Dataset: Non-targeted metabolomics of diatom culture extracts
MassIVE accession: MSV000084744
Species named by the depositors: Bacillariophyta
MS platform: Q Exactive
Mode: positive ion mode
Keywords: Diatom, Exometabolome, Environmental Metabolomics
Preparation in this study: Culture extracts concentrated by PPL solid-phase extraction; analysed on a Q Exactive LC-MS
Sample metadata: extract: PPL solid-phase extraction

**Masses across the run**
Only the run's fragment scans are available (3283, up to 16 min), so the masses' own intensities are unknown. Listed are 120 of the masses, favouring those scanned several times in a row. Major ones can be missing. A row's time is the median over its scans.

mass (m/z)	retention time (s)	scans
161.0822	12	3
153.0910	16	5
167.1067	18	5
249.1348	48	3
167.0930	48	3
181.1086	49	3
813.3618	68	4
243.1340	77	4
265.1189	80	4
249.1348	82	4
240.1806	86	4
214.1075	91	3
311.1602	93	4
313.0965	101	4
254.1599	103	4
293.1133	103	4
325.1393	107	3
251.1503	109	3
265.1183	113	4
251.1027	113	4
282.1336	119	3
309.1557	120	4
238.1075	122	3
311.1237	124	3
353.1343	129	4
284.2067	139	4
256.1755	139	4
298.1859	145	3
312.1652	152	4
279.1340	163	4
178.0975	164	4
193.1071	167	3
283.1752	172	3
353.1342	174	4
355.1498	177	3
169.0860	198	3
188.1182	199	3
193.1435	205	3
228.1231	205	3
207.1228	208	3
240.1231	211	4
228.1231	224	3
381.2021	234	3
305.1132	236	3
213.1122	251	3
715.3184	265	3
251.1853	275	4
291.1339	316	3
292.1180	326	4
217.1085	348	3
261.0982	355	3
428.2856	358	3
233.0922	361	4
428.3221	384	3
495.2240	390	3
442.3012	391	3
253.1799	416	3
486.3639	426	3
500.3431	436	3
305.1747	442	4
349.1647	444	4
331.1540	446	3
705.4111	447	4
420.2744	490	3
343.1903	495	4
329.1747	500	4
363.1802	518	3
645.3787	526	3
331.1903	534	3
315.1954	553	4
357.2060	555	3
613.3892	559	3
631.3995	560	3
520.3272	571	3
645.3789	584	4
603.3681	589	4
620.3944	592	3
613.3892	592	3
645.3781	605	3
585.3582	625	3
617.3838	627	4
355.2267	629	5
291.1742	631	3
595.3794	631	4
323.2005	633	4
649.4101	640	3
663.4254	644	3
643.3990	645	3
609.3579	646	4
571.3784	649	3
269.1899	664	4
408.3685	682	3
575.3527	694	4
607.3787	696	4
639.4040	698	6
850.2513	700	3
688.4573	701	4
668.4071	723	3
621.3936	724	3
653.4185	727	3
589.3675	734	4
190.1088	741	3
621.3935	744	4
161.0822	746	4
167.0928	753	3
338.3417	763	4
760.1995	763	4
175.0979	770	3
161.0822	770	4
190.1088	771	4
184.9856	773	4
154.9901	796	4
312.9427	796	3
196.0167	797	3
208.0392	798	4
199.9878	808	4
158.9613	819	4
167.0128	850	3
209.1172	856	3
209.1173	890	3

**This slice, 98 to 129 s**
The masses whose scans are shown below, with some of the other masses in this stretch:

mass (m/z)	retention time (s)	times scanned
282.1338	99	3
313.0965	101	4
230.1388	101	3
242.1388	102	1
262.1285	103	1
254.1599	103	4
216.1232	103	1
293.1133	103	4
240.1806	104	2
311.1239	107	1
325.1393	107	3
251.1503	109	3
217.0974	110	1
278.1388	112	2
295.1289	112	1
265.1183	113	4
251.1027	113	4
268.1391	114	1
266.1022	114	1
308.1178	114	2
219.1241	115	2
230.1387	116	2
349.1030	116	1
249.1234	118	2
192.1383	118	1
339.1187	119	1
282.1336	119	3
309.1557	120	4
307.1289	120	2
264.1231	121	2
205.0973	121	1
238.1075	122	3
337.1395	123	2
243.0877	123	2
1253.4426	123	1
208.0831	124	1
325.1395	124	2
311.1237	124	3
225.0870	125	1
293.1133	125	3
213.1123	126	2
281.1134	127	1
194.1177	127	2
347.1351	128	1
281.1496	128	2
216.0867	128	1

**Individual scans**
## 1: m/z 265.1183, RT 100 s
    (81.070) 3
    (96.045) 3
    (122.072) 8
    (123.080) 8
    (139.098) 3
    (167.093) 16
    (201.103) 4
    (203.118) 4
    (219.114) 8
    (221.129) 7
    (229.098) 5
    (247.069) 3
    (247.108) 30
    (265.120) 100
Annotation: Losses from the precursor: H2O to 247.108, 2 H2O to 229.098, CO2 to 221.129, CH2O2 to 219.114. By mass alone: 139.098 C6H11N4+, 122.072 C6H8N3+, 96.045 C5H6NO+, 81.070 C6H9+. Formula: undetermined. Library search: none.

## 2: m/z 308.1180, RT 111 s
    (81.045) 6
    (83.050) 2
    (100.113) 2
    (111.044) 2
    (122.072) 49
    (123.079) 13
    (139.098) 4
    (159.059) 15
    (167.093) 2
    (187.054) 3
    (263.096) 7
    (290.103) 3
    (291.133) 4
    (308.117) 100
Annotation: Tentative composition C13H18N5O2S+. A better scan would help confirm this. (p = 0.86).
Assigned peaks: m/z 81.045 C4H5N2+; m/z 100.113 C6H14N+; m/z 122.072 C6H8N3+ loss of C7H10N2O2S; m/z 139.098 C6H11N4+ loss of C7H7NO2S; m/z 159.059 C6H11N2OS+ loss of C7H7N3O; m/z 167.093 C7H11N4O+ loss of C6H7NOS; m/z 187.054 C7H11N2O2S+ loss of C6H7N3; m/z 263.096 C12H15N4OS+ loss of CH3NO; m/z 308.117 precursor

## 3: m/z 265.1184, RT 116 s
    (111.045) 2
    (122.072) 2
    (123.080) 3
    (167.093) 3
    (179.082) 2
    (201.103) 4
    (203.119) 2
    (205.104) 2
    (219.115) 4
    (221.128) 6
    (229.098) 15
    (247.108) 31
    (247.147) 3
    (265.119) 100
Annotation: Composition C13H17N2O4+; not identified further. (p = 0.99).
Assigned peaks: m/z 111.045 C6H7O2+ loss of C7H10N2O2; m/z 179.082 C9H11N2O2+ loss of C4H6O2; m/z 201.103 C12H13N2O+ loss of CH2O2 + H2O; m/z 203.119 C12H15N2O+ loss of CH2O3; m/z 221.128 C12H17N2O2+ loss of CO2; m/z 229.098 C13H13N2O2+ loss of 2 H2O; m/z 247.108 C13H15N2O3+ loss of H2O; m/z 265.119 precursor

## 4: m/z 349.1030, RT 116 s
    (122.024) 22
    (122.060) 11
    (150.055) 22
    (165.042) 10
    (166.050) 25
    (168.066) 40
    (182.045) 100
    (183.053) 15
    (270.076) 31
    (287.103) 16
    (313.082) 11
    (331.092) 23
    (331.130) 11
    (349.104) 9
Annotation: C16H17N2O7+; most likely C16H16N2O7 as [M+H]+. No structure assigned. (p = 0.96).
Assigned peaks: m/z 122.024 C6H4NO2+; m/z 122.060 C7H8NO+; m/z 150.055 C8H8NO2+ loss of C8H9NO5; m/z 165.042 C8H7NO3+•; m/z 166.050 C8H8NO3+ loss of C8H9NO4; m/z 168.066 C8H10NO3+ loss of C8H7NO4; m/z 182.045 C8H8NO4+ loss of C8H9NO3; m/z 183.053 C8H9NO4+•; m/z 270.076 C15H12NO4+ loss of CH5NO3; m/z 287.103 C15H15N2O4+ loss of CH2O3; m/z 313.082 C16H13N2O5+ loss of 2 H2O; m/z 331.092 C16H15N2O6+ loss of H2O; m/z 349.104 precursor

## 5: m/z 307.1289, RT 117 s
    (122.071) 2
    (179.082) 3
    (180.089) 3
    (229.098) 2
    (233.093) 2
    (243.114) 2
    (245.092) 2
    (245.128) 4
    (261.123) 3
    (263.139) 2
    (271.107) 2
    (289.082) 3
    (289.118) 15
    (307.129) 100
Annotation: Composition C15H19N2O5+; not identified further. (p = 1.00).
Assigned peaks: m/z 179.082 C9H11N2O2+ loss of C6H8O3; m/z 180.089 C9H12N2O2+•; m/z 229.098 C13H13N2O2+ loss of C2H6O3; m/z 245.092 C13H13N2O3+ loss of C2H6O2; m/z 245.128 C14H17N2O2+ loss of CH2O3; m/z 261.123 C14H17N2O3+ loss of CH2O2; m/z 263.139 C14H19N2O3+ loss of CO2; m/z 271.107 C15H15N2O3+ loss of 2 H2O; m/z 289.118 C15H17N2O4+ loss of H2O; m/z 307.129 precursor

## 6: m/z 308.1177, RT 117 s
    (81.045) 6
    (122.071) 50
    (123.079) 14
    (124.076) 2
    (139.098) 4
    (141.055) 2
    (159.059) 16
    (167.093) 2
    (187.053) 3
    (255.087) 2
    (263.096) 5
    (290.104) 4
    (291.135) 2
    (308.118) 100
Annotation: Composition C13H18N5O2S+; not identified further. (p = 0.91).
Assigned peaks: m/z 81.045 C4H5N2+; m/z 122.071 C6H8N3+ loss of C7H10N2O2S; m/z 139.098 C6H11N4+ loss of C7H7NO2S; m/z 159.059 C6H11N2OS+ loss of C7H7N3O; m/z 167.093 C7H11N4O+ loss of C6H7NOS; m/z 187.053 C7H11N2O2S+ loss of C6H7N3; m/z 263.096 C12H15N4OS+ loss of CH3NO; m/z 308.118 precursor

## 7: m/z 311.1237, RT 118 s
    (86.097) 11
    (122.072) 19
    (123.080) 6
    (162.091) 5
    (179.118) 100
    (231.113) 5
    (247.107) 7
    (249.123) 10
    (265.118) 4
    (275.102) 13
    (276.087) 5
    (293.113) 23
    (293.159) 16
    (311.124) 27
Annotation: C14H19N2O6+; most likely C14H18N2O6 as [M+H]+. No structure assigned. (p = 0.97).
Assigned peaks: m/z 86.097 C5H12N+; m/z 162.091 C10H12NO+ loss of C4H7NO5; m/z 179.118 C10H15N2O+ loss of C4H4O5; m/z 231.113 C13H15N2O2+ loss of CH4O4; m/z 247.107 C13H15N2O3+ loss of CH2O2 + H2O; m/z 249.123 C13H17N2O3+ loss of CH2O3; m/z 265.118 C13H17N2O4+ loss of CH2O2; m/z 275.102 C14H15N2O4+ loss of 2 H2O; m/z 276.087 C14H14NO5+ loss of H2O + NH3; m/z 293.113 C14H17N2O5+ loss of H2O; m/z 311.124 precursor

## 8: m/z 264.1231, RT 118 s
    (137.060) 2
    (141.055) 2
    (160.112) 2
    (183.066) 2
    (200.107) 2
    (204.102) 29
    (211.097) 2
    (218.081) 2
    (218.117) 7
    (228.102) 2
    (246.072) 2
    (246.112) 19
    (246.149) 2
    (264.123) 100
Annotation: Composition C14H18NO4+; not identified further. (p = 0.99).
Assigned peaks: m/z 137.060 C8H9O2+ loss of C6H9NO2; m/z 141.055 C7H9O3+ loss of C7H9NO; m/z 160.112 C11H14N+ loss of C3H4O4; m/z 183.066 C9H11O4+ loss of C5H7N; m/z 200.107 C13H14NO+ loss of CH2O2 + H2O; m/z 204.102 C12H14NO2+ loss of C2H4O2; m/z 211.097 C11H15O4+ loss of C3H3N; m/z 218.081 C12H12NO3+ loss of C2H6O; m/z 218.117 C13H16NO2+ loss of CH2O2; m/z 228.102 C14H14NO2+ loss of 2 H2O; m/z 246.112 C14H16NO3+ loss of H2O; m/z 264.123 precursor

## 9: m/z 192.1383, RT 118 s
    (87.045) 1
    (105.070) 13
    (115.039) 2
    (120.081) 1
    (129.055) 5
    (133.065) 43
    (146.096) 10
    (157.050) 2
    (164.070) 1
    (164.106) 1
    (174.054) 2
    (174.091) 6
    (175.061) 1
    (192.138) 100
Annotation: Composition C12H18NO+; not identified further. (p = 1.00).
Assigned peaks: m/z 105.070 C8H9+ loss of C4H9NO; m/z 133.065 C9H9O+ loss of C3H9N; m/z 146.096 C10H12N+ loss of C2H6O; m/z 192.138 precursor
Possible structures for C12H18NO [M]+ (probability): 0.25 trimethyl-[2-(4-methylphenyl)-2-oxoethyl]azanium, Cc1ccc(C(=O)C[N+](C)(C)C)cc1; 0.75 something else

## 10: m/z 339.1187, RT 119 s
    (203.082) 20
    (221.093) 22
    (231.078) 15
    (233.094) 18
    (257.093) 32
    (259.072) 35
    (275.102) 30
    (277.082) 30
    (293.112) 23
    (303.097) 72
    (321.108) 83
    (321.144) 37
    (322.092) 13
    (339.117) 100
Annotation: C15H19N2O7+; most likely C15H18N2O7 as [M+H]+. No structure assigned. (p = 0.71).
Assigned peaks: m/z 203.082 C11H11N2O2+ loss of C4H8O5; m/z 221.093 C11H13N2O3+ loss of C4H6O4; m/z 259.072 C13H11N2O4+; m/z 277.082 C13H13N2O5+ loss of C2H6O2; m/z 303.097 C15H15N2O5+ loss of 2 H2O; m/z 321.108 C15H17N2O6+ loss of H2O; m/z 322.092 C15H16NO7+ loss of NH3; m/z 339.117 precursor

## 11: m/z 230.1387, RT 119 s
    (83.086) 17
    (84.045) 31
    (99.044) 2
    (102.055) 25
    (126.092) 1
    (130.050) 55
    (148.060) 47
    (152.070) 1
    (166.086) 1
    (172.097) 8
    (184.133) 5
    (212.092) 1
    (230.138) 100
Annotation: C11H19NO4, [M+H]+, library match (level 2). SMILES O=C(O)CCC(NC1CCCCC1)C(=O)O.
Assigned peaks: m/z 83.086 C6H11+ from *C1CCCCC1; m/z 84.045 C4H6NO+ loss of C7H14O3; m/z 102.055 C4H8NO2+ loss of C7H12O2; m/z 130.050 C5H8NO3+ loss of C6H12O; m/z 148.060 C5H10NO4+ from *NC(CCC(=O)O)C(=O)O; m/z 184.133 C10H18NO2+ loss of CH2O2; m/z 230.138 precursor

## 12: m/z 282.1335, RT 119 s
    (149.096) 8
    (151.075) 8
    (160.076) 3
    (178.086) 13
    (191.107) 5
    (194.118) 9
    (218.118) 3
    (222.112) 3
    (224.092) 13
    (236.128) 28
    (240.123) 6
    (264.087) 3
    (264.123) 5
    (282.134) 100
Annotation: C14H20NO5+; most likely C14H19NO5 as [M+H]+. No structure assigned. (p = 0.96).
Assigned peaks: m/z 151.075 C9H11O2+ loss of C5H9NO3; m/z 160.076 C10H10NO+ loss of C4H10O4; m/z 178.086 C10H12NO2+ loss of C4H8O3; m/z 191.107 C12H15O2+ loss of C2H5NO3; m/z 194.118 C11H16NO2+ loss of C3H4O3; m/z 218.118 C13H16NO2+ loss of CH2O2 + H2O; m/z 222.112 C12H16NO3+ loss of C2H4O2; m/z 224.092 C11H14NO4+ loss of C3H6O; m/z 236.128 C13H18NO3+ loss of CH2O2; m/z 240.123 C12H18NO4+ loss of C2H2O; m/z 264.123 C14H18NO4+ loss of H2O; m/z 282.134 precursor
Possible structures for C14H19NO5 [M+H]+ (probability): 0.22 CC(=O)C=CC=C(C)C1CNC(C(=O)O)C1CC(=O)O (in silico); 0.78 something else

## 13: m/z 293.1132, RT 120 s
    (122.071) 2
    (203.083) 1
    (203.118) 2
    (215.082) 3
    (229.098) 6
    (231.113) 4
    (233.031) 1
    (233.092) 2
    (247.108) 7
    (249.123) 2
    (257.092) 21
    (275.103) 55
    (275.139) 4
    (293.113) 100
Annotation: Appears at about the same time as scan 7, and the two masses fit one molecule, C14H18N2O6, as [M+H]+ there and [M+H-H2O]+ here. The ion is then C14H17N2O5+.
Assigned peaks: m/z 203.118 C12H15N2O+ loss of C2H2O4; m/z 215.082 C12H11N2O2+ loss of C2H6O3; m/z 229.098 C13H13N2O2+ loss of CH2O2 + H2O; m/z 231.113 C13H15N2O2+ loss of CH2O3; m/z 247.108 C13H15N2O3+ loss of CH2O2; m/z 257.092 C14H13N2O3+ loss of 2 H2O; m/z 275.103 C14H15N2O4+ loss of H2O; m/z 293.113 precursor

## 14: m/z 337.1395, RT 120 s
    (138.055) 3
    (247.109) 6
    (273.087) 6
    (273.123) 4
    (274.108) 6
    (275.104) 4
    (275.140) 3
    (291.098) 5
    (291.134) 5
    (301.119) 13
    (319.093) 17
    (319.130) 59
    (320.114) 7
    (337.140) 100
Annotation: Tentative composition C16H21N2O6+. (p = 0.85).
Assigned peaks: m/z 138.055 C7H8NO2+ loss of C9H13NO4; m/z 247.109 C13H15N2O3+ loss of C3H6O3; m/z 273.087 C14H13N2O4+; m/z 273.123 C15H17N2O3+ loss of CH2O2 + H2O; m/z 274.108 C15H16NO4+ loss of CH5NO2; m/z 275.104 C14H15N2O4+ loss of C2H6O2; m/z 291.098 C14H15N2O5+ loss of C2H6O; m/z 291.134 C15H19N2O4+ loss of CH2O2; m/z 301.119 C16H17N2O4+ loss of 2 H2O; m/z 319.130 C16H19N2O5+ loss of H2O; m/z 337.140 precursor

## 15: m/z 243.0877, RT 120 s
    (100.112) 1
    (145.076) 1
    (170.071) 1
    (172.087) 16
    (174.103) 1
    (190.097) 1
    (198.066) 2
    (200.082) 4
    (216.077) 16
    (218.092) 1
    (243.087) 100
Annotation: lumichrome, C12H10N4O2, [M+H]+, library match (level 2). SMILES Cc1cc2nc3nc(O)nc(O)c3nc2cc1C Stereochemistry is not determined.
Assigned peaks: m/z 172.087 C10H10N3+ loss of C2HNO2; m/z 198.066 C11H8N3O+ loss of CH3NO; m/z 200.082 C11H10N3O+ loss of HNCO; m/z 216.077 C11H10N3O2+ loss of HCN; m/z 243.087 precursor

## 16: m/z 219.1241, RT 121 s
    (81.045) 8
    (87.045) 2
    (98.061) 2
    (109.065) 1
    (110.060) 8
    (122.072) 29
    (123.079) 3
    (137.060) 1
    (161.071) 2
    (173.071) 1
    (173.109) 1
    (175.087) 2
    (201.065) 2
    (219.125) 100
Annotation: Composition C11H15N4O+; not identified further. (p = 1.00).
Assigned peaks: m/z 81.045 C4H5N2+ loss of C7H10N2O; m/z 98.061 C5H8NO+ loss of C6H7N3; m/z 110.060 C6H8NO+ loss of C5H7N3; m/z 122.072 C6H8N3+ loss of C5H7NO; m/z 161.071 C9H9N2O+ loss of C2H6N2; m/z 173.071 C10H9N2O+ loss of CH6N2; m/z 175.087 C10H11N2O+ loss of CH4N2; m/z 219.125 precursor

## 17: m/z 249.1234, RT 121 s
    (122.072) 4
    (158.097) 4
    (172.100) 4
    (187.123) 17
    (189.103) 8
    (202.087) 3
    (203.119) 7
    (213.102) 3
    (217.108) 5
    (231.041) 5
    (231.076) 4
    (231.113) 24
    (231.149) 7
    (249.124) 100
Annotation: Composition C13H17N2O3+; not identified further. (p = 0.99).
Assigned peaks: m/z 158.097 C11H12N+ loss of C2H5NO3; m/z 172.100 C11H12N2+•; m/z 187.123 C12H15N2+ loss of CH2O3; m/z 189.103 C11H13N2O+ loss of C2H4O2; m/z 202.087 C12H12NO2+ loss of CH5NO; m/z 203.119 C12H15N2O+ loss of CH2O2; m/z 213.102 C13H13N2O+ loss of 2 H2O; m/z 231.113 C13H15N2O2+ loss of H2O; m/z 249.124 precursor

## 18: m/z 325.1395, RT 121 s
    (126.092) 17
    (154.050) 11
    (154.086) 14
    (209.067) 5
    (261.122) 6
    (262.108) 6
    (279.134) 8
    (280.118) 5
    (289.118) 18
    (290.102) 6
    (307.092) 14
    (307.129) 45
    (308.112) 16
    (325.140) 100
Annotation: Composition C15H21N2O6+; not identified further. (p = 0.99).
Assigned peaks: m/z 126.092 C7H12NO+ loss of C8H9NO5; m/z 154.050 C7H8NO3+ loss of C8H13NO3; m/z 154.086 C8H12NO2+ loss of C7H9NO4; m/z 262.108 C14H16NO4+ loss of CH5NO2; m/z 279.134 C14H19N2O4+ loss of CH2O2; m/z 280.118 C14H18NO5+ loss of CH3NO; m/z 289.118 C15H17N2O4+ loss of 2 H2O; m/z 290.102 C15H16NO5+ loss of H2O + NH3; m/z 307.129 C15H19N2O5+ loss of H2O; m/z 325.140 precursor

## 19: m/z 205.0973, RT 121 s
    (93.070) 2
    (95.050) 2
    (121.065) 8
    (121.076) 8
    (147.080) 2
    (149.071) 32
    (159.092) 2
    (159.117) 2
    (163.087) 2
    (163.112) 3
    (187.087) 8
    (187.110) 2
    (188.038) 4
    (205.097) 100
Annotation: Composition C11H13N2O2+; not identified further. (p = 0.99).
Assigned peaks: m/z 93.070 C7H9+ loss of C4H4N2O2; m/z 95.050 C6H7O+ loss of C5H6N2O; m/z 121.065 C8H9O+ loss of C3H4N2O; m/z 121.076 C7H9N2+ loss of C4H4O2; m/z 147.080 C10H11O+ loss of CH2N2O; m/z 149.071 C8H9N2O+ loss of C3H4O; m/z 159.092 C10H11N2+ loss of CH2O2; m/z 163.087 C9H11N2O+ loss of C2H2O; m/z 187.087 C11H11N2O+ loss of H2O; m/z 205.097 precursor

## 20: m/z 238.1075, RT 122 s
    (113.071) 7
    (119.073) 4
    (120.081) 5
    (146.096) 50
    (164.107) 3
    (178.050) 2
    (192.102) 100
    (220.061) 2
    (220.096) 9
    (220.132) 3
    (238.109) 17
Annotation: C12H16NO4+; most likely C12H15NO4 as [M+H]+. No structure assigned. (p = 0.99).
Assigned peaks: m/z 120.081 C8H10N+ loss of C4H6O4; m/z 146.096 C10H12N+ loss of C2H4O4; m/z 192.102 C11H14NO2+ loss of CH2O2; m/z 220.096 C12H14NO3+ loss of H2O; m/z 238.109 precursor

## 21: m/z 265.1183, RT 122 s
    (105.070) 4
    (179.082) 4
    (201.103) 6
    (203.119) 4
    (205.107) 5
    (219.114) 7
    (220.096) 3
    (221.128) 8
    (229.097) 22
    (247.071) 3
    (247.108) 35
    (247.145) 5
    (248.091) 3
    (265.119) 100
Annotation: Composition C13H17N2O4+; not identified further. (p = 1.00).
Assigned peaks: m/z 105.070 C8H9+ loss of C5H8N2O4; m/z 179.082 C9H11N2O2+ loss of C4H6O2; m/z 201.103 C12H13N2O+ loss of CH2O2 + H2O; m/z 203.119 C12H15N2O+ loss of CH2O3; m/z 220.096 C12H14NO3+ loss of CH3NO; m/z 221.128 C12H17N2O2+ loss of CO2; m/z 229.097 C13H13N2O2+ loss of 2 H2O; m/z 247.108 C13H15N2O3+ loss of H2O; m/z 248.091 C13H14NO4+ loss of NH3; m/z 265.119 precursor

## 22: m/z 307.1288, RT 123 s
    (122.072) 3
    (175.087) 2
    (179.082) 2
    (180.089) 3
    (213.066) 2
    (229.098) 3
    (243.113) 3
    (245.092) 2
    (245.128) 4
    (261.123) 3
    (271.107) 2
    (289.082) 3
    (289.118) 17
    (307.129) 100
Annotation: Composition C15H19N2O5+; not identified further. (p = 1.00).
Assigned peaks: m/z 175.087 C10H11N2O+ loss of C5H8O4; m/z 179.082 C9H11N2O2+ loss of C6H8O3; m/z 180.089 C9H12N2O2+•; m/z 213.066 C12H9N2O2+; m/z 229.098 C13H13N2O2+ loss of C2H6O3; m/z 243.113 C14H15N2O2+ loss of CH2O2 + H2O; m/z 245.092 C13H13N2O3+ loss of C2H6O2; m/z 245.128 C14H17N2O2+ loss of CH2O3; m/z 261.123 C14H17N2O3+ loss of CH2O2; m/z 271.107 C15H15N2O3+ loss of 2 H2O; m/z 289.118 C15H17N2O4+ loss of H2O; m/z 307.129 precursor

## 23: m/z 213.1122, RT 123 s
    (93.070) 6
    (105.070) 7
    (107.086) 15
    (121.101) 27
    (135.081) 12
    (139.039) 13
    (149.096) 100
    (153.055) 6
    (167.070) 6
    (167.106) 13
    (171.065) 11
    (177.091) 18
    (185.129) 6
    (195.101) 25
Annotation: C11H17O4+; most likely C11H16O4 as [M+H]+. No structure assigned. (p = 0.78).
Assigned peaks: m/z 93.070 C7H9+ loss of C4H8O4; m/z 105.070 C8H9+ loss of C3H8O4; m/z 107.086 C8H11+ loss of C3H6O4; m/z 139.039 C7H7O3+ loss of C4H10O; m/z 153.055 C8H9O3+ loss of C3H8O; m/z 167.070 C9H11O3+ loss of C2H6O; m/z 167.106 C10H15O2+ loss of CH2O2; m/z 171.065 C8H11O4+ loss of C3H6; m/z 177.091 C11H13O2+ loss of 2 H2O; m/z 195.101 C11H15O3+ loss of H2O

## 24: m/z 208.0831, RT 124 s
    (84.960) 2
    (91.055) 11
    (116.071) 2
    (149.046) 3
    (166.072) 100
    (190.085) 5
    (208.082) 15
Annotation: C8H10N5O2+; most likely C8H9N5O2 as [M+H]+. No structure assigned. (p = 0.96).
Assigned peaks: m/z 166.072 C6H8N5O+ loss of C2H2O; m/z 208.082 precursor
Possible structures for C8H9N5O2 [M+H]+ (probability): 0.17 N-(9-methyl-6-oxo-1H-purin-2-yl)acetamide, CC(=O)Nc1nc2c(ncn2C)c(=O)[nH]1; 0.83 something else

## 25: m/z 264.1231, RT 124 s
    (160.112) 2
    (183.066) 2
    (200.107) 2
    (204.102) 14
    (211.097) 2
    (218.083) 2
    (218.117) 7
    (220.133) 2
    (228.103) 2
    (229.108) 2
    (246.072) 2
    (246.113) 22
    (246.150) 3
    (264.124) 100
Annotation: Elutes with scan 12, and together they fit one molecule, C14H19NO5, as [M+H]+ there and [M+H-H2O]+ here. The ion is then C14H18NO4+.
Assigned peaks: m/z 160.112 C11H14N+ loss of C3H4O4; m/z 183.066 C9H11O4+ loss of C5H7N; m/z 200.107 C13H14NO+ loss of CH2O2 + H2O; m/z 204.102 C12H14NO2+ loss of C2H4O2; m/z 211.097 C11H15O4+ loss of C3H3N; m/z 218.117 C13H16NO2+ loss of CH2O2; m/z 220.133 C13H18NO2+ loss of CO2; m/z 228.103 C14H14NO2+ loss of 2 H2O; m/z 246.113 C14H16NO3+ loss of H2O; m/z 264.124 precursor

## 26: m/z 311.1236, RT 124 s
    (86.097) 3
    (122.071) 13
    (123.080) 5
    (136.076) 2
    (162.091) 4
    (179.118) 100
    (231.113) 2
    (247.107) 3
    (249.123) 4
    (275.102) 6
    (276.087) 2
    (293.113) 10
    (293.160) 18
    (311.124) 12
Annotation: C14H19N2O6+; most likely C14H18N2O6 as [M+H]+. No structure assigned. (p = 0.97).
Assigned peaks: m/z 162.091 C10H12NO+ loss of C4H7NO5; m/z 179.118 C10H15N2O+ loss of C4H4O5; m/z 275.102 C14H15N2O4+ loss of 2 H2O; m/z 293.113 C14H17N2O5+ loss of H2O; m/z 311.124 precursor

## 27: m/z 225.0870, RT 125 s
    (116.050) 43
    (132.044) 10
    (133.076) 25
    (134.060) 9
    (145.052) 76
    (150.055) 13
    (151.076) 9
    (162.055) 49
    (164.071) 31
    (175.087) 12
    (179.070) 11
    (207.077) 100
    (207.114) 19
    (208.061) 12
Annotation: C10H13N2O4+; most likely C10H12N2O4 as [M+H]+. No structure assigned. (p = 0.83).
Assigned peaks: m/z 116.050 C8H6N+ loss of C2H7NO4; m/z 132.044 C8H6NO+ loss of C2H7NO3; m/z 133.076 C8H9N2+ loss of C2H4O4; m/z 134.060 C8H8NO+ loss of C2H5NO3; m/z 145.052 C9H7NO+•; m/z 150.055 C8H8NO2+ loss of C2H5NO2; m/z 151.076 C9H11O2+ loss of CH2N2O2; m/z 162.055 C9H8NO2+ loss of CH5NO2; m/z 164.071 C9H10NO2+ loss of CH3NO2; m/z 207.077 C10H11N2O3+ loss of H2O; m/z 208.061 C10H10NO4+ loss of NH3

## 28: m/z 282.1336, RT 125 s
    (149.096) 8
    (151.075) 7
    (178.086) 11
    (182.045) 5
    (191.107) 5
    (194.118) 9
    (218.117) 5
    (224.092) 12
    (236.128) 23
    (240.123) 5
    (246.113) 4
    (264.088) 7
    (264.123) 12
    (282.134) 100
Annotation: C14H20NO5+; most likely C14H19NO5 as [M+H]+. No structure assigned. (p = 0.91).
Assigned peaks: m/z 151.075 C9H11O2+ loss of C5H9NO3; m/z 178.086 C10H12NO2+ loss of C4H8O3; m/z 182.045 C8H8NO4+ loss of C6H12O; m/z 191.107 C12H15O2+ loss of C2H5NO3; m/z 194.118 C11H16NO2+ loss of C3H4O3; m/z 218.117 C13H16NO2+ loss of CH2O2 + H2O; m/z 224.092 C11H14NO4+ loss of C3H6O; m/z 236.128 C13H18NO3+ loss of CH2O2; m/z 240.123 C12H18NO4+ loss of C2H2O; m/z 246.113 C14H16NO3+ loss of 2 H2O; m/z 264.123 C14H18NO4+ loss of H2O; m/z 282.134 precursor
Possible structures for C14H19NO5 [M+H]+ (probability): 0.22 CC(=O)C=CC=C(C)C1CNC(C(=O)O)C1CC(=O)O (in silico); 0.78 something else

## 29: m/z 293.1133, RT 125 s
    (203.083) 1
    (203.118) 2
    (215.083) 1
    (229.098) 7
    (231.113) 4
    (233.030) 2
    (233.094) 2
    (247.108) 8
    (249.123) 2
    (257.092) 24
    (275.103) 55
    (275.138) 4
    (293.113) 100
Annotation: Appears at about the same time as scan 7, and together they fit one molecule, C14H18N2O6, as [M+H]+ there and [M+H-H2O]+ here. The ion is then C14H17N2O5+.
Assigned peaks: m/z 229.098 C13H13N2O2+ loss of CH2O2 + H2O; m/z 231.113 C13H15N2O2+ loss of CH2O3; m/z 247.108 C13H15N2O3+ loss of CH2O2; m/z 257.092 C14H13N2O3+ loss of 2 H2O; m/z 275.103 C14H15N2O4+ loss of H2O; m/z 293.113 precursor

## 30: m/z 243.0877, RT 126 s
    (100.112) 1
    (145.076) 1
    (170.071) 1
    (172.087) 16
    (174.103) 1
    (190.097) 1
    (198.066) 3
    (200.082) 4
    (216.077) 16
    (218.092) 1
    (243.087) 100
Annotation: C12H10N4O2, seen as [M+H]+. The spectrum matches lumichrome, Cc1cc2nc3nc(O)nc(O)c3nc2cc1C (MSI level 2).
Assigned peaks: m/z 172.087 C10H10N3+ loss of C2HNO2; m/z 198.066 C11H8N3O+ loss of CH3NO; m/z 200.082 C11H10N3O+ loss of HNCO; m/z 216.077 C11H10N3O2+ loss of HCN; m/z 243.087 precursor

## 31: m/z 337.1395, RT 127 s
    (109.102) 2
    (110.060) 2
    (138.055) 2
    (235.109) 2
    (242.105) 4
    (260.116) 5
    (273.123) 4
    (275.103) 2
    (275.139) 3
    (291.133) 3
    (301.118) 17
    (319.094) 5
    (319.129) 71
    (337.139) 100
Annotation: C16H21N2O6+; most likely C16H20N2O6 as [M+H]+. No structure assigned. (p = 0.89).
Assigned peaks: m/z 291.133 C15H19N2O4+ loss of CH2O2; m/z 301.118 C16H17N2O4+ loss of 2 H2O; m/z 319.129 C16H19N2O5+ loss of H2O; m/z 337.139 precursor

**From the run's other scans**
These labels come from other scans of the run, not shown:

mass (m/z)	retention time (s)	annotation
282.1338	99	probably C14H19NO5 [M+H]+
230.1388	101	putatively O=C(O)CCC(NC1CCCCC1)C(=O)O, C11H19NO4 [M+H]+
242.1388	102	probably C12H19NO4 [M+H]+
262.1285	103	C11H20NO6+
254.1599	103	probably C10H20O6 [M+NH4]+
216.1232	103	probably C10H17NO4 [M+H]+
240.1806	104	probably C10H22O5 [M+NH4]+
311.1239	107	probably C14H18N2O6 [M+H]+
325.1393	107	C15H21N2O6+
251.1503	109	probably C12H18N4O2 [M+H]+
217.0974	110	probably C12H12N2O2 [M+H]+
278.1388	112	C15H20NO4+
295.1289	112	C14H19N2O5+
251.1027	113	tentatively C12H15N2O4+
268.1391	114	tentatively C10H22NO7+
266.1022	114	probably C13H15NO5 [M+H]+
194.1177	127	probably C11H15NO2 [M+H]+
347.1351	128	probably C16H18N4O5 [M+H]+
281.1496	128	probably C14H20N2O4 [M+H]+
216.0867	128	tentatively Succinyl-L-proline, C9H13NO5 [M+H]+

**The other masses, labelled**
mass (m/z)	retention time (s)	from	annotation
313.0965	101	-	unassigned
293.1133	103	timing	probably [M+H-H2O]+ of the molecule that gives 311.1239 (C14H18N2O6)
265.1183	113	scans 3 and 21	C13H17N2O4+
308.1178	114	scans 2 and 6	tentatively C13H18N5O2S+
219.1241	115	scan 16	C11H15N4O+
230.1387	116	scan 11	putatively O=C(O)CCC(NC1CCCCC1)C(=O)O, C11H19NO4 [M+H]+
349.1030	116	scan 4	probably C16H16N2O7 [M+H]+
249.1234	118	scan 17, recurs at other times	C13H17N2O3+ (perhaps background, or a peak's tail)
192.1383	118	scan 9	C12H18NO+
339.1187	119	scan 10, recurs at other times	probably C15H18N2O7 [M+H]+ (perhaps background, or a peak's tail)
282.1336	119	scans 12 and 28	probably C14H19NO5 [M+H]+
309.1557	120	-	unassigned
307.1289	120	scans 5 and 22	C15H19N2O5+
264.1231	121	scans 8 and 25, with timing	probably [M+H-H2O]+ of the molecule that gives 282.1336 (C14H19NO5)
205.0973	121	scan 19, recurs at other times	C11H13N2O2+ (perhaps background, or a peak's tail)
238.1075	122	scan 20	probably C12H15NO4 [M+H]+
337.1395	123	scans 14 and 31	probably C16H20N2O6 [M+H]+
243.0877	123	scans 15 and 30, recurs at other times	putatively lumichrome, C12H10N4O2 [M+H]+ (perhaps background, or a peak's tail)
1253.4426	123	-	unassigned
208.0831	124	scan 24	probably C8H9N5O2 [M+H]+
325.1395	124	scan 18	C15H21N2O6+
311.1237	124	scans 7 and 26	probably C14H18N2O6 [M+H]+
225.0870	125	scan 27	probably C10H12N2O4 [M+H]+
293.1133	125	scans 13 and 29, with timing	probably [M+H-H2O]+ of the molecule that gives 311.1237 (C14H18N2O6)
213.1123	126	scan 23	probably C11H16O4 [M+H]+
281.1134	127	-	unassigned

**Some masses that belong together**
- At 107 s, 2 masses probably come from one molecule, C14H18N2O6: 311.1239 [M+H]+ and 293.1133 [M+H-H2O]+.
- At 119 s, 2 masses probably come from one molecule, C14H19NO5: 282.1336 [M+H]+ and 264.1231 [M+H-H2O]+.
- At 124 s, 2 masses probably come from one molecule, C14H18N2O6: 311.1237 [M+H]+ and 293.1133 [M+H-H2O]+.